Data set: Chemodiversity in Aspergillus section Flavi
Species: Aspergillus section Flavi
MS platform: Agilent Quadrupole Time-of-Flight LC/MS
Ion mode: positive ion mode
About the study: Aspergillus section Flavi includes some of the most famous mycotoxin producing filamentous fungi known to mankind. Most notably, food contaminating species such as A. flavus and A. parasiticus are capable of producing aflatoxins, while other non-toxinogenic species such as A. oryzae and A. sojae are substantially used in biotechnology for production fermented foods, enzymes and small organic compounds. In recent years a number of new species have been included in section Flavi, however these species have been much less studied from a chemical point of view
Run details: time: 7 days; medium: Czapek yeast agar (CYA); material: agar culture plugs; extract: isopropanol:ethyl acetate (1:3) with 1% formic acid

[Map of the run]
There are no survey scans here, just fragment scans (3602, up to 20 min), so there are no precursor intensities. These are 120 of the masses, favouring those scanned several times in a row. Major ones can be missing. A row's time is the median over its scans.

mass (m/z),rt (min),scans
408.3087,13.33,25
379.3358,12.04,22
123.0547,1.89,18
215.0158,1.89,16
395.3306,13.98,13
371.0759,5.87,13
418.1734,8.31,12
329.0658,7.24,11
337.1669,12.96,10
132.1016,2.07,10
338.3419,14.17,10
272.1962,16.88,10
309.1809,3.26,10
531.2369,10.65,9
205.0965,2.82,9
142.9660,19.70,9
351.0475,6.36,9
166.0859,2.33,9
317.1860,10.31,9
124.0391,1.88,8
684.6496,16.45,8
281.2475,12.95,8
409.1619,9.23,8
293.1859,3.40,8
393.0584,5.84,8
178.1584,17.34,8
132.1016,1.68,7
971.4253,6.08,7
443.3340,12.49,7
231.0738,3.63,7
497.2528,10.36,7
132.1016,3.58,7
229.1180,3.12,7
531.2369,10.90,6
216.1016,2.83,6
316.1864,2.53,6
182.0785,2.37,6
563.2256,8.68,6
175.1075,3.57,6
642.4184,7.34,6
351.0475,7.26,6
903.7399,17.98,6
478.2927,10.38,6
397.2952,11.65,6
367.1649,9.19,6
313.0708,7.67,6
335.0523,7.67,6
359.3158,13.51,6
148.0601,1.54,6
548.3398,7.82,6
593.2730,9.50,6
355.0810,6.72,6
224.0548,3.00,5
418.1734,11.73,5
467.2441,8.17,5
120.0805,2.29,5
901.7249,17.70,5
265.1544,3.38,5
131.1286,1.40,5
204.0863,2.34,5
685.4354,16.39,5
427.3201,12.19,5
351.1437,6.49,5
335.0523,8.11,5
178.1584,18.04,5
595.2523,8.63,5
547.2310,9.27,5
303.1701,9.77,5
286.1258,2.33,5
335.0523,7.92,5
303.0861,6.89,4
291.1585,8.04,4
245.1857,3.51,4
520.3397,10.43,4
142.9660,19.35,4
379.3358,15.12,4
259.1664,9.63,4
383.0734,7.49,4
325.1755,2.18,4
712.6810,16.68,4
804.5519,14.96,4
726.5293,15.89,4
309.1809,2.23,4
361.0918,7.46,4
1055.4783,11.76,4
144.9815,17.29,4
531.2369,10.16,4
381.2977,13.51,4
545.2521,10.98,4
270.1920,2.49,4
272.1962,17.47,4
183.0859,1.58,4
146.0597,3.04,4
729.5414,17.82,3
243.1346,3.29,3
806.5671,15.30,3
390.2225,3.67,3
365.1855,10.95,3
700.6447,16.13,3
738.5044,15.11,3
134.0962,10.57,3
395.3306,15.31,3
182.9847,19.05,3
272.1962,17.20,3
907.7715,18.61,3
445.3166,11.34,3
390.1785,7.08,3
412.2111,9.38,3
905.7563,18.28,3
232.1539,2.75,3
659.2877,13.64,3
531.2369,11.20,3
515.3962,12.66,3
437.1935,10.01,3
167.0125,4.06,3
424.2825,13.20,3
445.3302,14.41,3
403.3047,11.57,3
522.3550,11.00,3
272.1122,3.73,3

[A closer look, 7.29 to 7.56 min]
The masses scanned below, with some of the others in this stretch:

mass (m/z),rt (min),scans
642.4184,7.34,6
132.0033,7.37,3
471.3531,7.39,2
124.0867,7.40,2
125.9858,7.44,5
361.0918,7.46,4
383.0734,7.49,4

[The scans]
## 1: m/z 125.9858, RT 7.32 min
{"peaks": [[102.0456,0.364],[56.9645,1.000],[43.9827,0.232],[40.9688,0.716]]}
Likely inorganic or metal-containing ion. Estimated probability 0.65.

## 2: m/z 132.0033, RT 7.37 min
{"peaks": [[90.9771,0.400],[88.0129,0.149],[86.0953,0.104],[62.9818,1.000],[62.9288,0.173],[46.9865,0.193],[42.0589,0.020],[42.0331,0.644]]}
Likely inorganic or metal-containing ion. Estimated probability 0.80.

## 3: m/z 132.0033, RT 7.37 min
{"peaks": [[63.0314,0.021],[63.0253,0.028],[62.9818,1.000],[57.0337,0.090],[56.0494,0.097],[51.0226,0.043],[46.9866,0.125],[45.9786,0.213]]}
Likely inorganic or metal-containing ion. Estimated probability 0.80.

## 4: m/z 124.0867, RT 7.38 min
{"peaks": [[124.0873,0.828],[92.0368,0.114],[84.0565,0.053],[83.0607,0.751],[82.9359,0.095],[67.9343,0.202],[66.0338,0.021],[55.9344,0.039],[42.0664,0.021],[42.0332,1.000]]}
The ion is C6H10N3+. Estimated probability 1.00.
Fragment ions: 124.0873 = precursor; 92.0368 = C5H4N2+•; 83.0607 = C4H7N2+ (loss of C2H3N); 42.0332 = C2H4N+ (loss of C4H6N2)

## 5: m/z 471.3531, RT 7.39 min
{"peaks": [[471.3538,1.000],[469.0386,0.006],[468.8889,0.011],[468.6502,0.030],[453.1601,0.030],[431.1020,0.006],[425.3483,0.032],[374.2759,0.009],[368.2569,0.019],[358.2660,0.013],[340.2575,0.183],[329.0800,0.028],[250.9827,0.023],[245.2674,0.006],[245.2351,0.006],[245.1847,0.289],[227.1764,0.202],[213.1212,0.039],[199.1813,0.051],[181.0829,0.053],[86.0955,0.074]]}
Ion formula probably C24H47N4O5+. A better scan would help confirm this. Estimated probability 0.73.
Fragment ions: 471.3538 = precursor; 425.3483 = C23H45N4O3+ (loss of CH2O2); 340.2575 = C18H34N3O3+; 245.1847 = C12H25N2O3+; 86.0955 = C5H12N+

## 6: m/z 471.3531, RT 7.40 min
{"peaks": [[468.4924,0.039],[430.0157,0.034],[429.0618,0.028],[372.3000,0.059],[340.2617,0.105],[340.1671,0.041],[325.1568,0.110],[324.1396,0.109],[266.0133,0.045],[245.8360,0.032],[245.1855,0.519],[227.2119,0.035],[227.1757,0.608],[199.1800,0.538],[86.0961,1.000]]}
Ion C24H47N4O5+, likely [M+H]+ of C24H46N4O5; structure open. Estimated probability 0.98.
Fragment ions: 372.3000 = C23H38N3O+; 340.2617 = C23H34NO+; 245.1855 = C12H25N2O3+; 227.1757 = C12H23N2O2+; 199.1800 = C11H23N2O+; 86.0961 = C5H12N+

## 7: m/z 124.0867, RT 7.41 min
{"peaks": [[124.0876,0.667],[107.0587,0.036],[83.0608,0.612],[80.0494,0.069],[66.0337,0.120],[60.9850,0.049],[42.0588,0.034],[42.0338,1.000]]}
The ion is C6H10N3+. Estimated probability 1.00.
Fragment ions: 124.0876 = precursor; 83.0608 = C4H7N2+ (loss of C2H3N); 80.0494 = C5H6N+ (loss of CH4N2); 66.0337 = C4H4N+ (loss of C2H6N2); 42.0338 = C2H4N+ (loss of C4H6N2)

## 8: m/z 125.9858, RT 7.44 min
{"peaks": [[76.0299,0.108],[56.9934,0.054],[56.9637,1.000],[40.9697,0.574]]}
Likely inorganic or metal-containing ion. A better scan would help confirm this. Estimated probability 0.77.

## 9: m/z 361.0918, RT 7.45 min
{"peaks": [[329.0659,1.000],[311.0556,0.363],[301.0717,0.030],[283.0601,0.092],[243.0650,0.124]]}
Ion C18H17O8+, likely [M+H]+ of C18H16O8; structure open. Estimated probability 0.91.
Fragment ions: 329.0659 = C17H13O7+ (loss of CH4O); 311.0556 = C17H11O6+; 283.0601 = C16H11O5+ (loss of C2H6O3); 243.0650 = C14H11O4+

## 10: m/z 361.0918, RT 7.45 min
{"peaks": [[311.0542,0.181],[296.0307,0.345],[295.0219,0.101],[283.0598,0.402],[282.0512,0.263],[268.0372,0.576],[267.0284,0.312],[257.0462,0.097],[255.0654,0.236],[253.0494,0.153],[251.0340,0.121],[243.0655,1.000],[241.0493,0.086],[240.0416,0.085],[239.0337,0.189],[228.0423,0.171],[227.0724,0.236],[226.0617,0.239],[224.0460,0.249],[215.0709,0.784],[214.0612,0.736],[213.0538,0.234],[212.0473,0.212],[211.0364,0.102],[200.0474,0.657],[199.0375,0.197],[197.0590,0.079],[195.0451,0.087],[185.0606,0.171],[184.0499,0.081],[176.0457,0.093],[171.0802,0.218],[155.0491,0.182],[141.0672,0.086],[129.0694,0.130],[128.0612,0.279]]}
Ion C18H17O8+, likely [M+H]+ of C18H16O8; structure open. Estimated probability 0.90.
Fragment ions: 311.0542 = C17H11O6+; 283.0598 = C16H11O5+ (loss of C2H6O3); 282.0512 = C16H10O5+•; 268.0372 = C15H8O5+•; 255.0654 = C15H11O4+; 253.0494 = C15H9O4+; 243.0655 = C14H11O4+; 241.0493 = C14H9O4+; 228.0423 = C13H8O4+•; 226.0617 = C14H10O3+•; 224.0460 = C14H8O3+•; 215.0709 = C13H11O3+; 214.0612 = C13H10O3+•; 213.0538 = C13H9O3+; 212.0473 = C13H8O3+•; 200.0474 = C12H8O3+•; 199.0375 = C12H7O3+; 197.0590 = C13H9O2+; 171.0802 = C12H11O+; 155.0491 = C11H7O+; 129.0694 = C10H9+; 128.0612 = C10H8+•

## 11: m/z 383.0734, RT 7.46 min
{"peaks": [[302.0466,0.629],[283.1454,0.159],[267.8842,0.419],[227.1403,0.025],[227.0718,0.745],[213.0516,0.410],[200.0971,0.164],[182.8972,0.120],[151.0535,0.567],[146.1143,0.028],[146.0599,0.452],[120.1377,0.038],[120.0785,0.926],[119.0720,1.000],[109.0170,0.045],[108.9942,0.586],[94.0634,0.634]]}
Appears at about the same time as scan 9, and together they fit one molecule, C18H16O8, as [M+H]+ there and [M+Na]+ here. That would make the ion C18H16NaO8+.

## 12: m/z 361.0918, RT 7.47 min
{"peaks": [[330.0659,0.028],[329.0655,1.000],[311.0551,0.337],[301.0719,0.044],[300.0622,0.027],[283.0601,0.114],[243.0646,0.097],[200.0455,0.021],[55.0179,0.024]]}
Ion C18H17O8+, likely [M+H]+ of C18H16O8; structure open. Estimated probability 0.90.
Fragment ions: 329.0655 = C17H13O7+ (loss of CH4O); 311.0551 = C17H11O6+; 283.0601 = C16H11O5+ (loss of C2H6O3); 243.0646 = C14H11O4+

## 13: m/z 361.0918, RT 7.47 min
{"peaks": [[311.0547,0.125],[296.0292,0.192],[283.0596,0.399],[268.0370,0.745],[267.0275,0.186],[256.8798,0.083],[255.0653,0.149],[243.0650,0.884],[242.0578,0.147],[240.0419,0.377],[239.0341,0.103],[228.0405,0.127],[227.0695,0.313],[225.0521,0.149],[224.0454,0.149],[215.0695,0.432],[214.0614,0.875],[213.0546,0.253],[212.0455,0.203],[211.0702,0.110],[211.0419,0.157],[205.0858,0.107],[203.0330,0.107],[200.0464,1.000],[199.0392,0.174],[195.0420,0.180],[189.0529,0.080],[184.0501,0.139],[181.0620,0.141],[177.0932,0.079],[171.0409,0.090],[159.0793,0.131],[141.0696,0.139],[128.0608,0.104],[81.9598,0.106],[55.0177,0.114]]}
Ion C18H17O8+, likely [M+H]+ of C18H16O8; structure open. Estimated probability 0.90.
Fragment ions: 311.0547 = C17H11O6+; 283.0596 = C16H11O5+ (loss of C2H6O3); 268.0370 = C15H8O5+•; 255.0653 = C15H11O4+; 243.0650 = C14H11O4+; 242.0578 = C14H10O4+•; 240.0419 = C14H8O4+•; 228.0405 = C13H8O4+•; 227.0695 = C14H11O3+; 224.0454 = C14H8O3+•; 215.0695 = C13H11O3+; 214.0614 = C13H10O3+•; 213.0546 = C13H9O3+; 212.0455 = C13H8O3+•; 205.0858 = C12H13O3+; 203.0330 = C11H7O4+; 200.0464 = C12H8O3+•; 199.0392 = C12H7O3+; 159.0793 = C11H11O+; 141.0696 = C11H9+; 128.0608 = C10H8+•; 55.0177 = C3H3O+

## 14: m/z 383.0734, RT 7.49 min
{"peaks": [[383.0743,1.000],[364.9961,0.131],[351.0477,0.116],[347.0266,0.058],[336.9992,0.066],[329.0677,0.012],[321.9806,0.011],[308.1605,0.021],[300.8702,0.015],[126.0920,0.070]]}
Comes out with scan 9, and the two masses fit one molecule, C18H16O8, as [M+H]+ there and [M+Na]+ here. That would make the ion C18H16NaO8+.

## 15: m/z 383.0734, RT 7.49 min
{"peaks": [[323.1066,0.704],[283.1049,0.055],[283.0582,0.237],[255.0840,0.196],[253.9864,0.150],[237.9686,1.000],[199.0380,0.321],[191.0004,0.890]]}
Appears at about the same time as scan 9, and together they fit one molecule, C18H16O8, as [M+H]+ there and [M+Na]+ here. So this ion is probably C18H16NaO8+.

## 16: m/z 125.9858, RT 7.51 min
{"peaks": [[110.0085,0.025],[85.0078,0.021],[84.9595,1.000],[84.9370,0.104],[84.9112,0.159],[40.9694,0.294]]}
Likely inorganic or metal-containing ion. A better scan would help confirm this. Estimated probability 0.78.

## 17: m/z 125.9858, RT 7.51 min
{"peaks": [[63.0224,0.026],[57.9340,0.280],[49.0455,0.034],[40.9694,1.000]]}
Likely inorganic or metal-containing ion. Estimated probability 0.80.

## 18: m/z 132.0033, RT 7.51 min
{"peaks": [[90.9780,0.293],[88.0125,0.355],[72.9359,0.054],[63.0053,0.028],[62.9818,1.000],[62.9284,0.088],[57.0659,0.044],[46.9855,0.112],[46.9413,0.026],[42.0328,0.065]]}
Likely inorganic or metal-containing ion. Estimated probability 0.80.

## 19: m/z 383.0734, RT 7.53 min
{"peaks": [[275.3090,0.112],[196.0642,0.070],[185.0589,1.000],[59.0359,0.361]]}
Elutes with scan 9, and the two masses fit one molecule, C18H16O8, as [M+H]+ there and [M+Na]+ here. The ion is then C18H16NaO8+.
Fragment ions: 185.0589 = C12H9O2+

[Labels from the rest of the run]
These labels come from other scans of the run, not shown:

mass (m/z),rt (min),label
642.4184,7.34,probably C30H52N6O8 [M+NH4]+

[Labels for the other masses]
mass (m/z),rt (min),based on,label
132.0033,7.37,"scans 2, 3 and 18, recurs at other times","probably an inorganic or metal-containing ion (perhaps background, or a peak's tail)"
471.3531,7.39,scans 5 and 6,probably C24H46N4O5 [M+H]+
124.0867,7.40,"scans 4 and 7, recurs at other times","C6H10N3+ (perhaps background, or a peak's tail)"
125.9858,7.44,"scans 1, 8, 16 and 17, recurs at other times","probably an inorganic or metal-containing ion (perhaps background, or a peak's tail)"
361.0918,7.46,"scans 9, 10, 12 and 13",probably C18H16O8 [M+H]+
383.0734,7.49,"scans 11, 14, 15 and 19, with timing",probably [M+Na]+ of the molecule that gives 361.0918 (C18H16O8)

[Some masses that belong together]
- At 7.46 min, 2 masses probably come from one molecule, C18H16O8: 361.0918 [M+H]+ and 383.0734 [M+Na]+.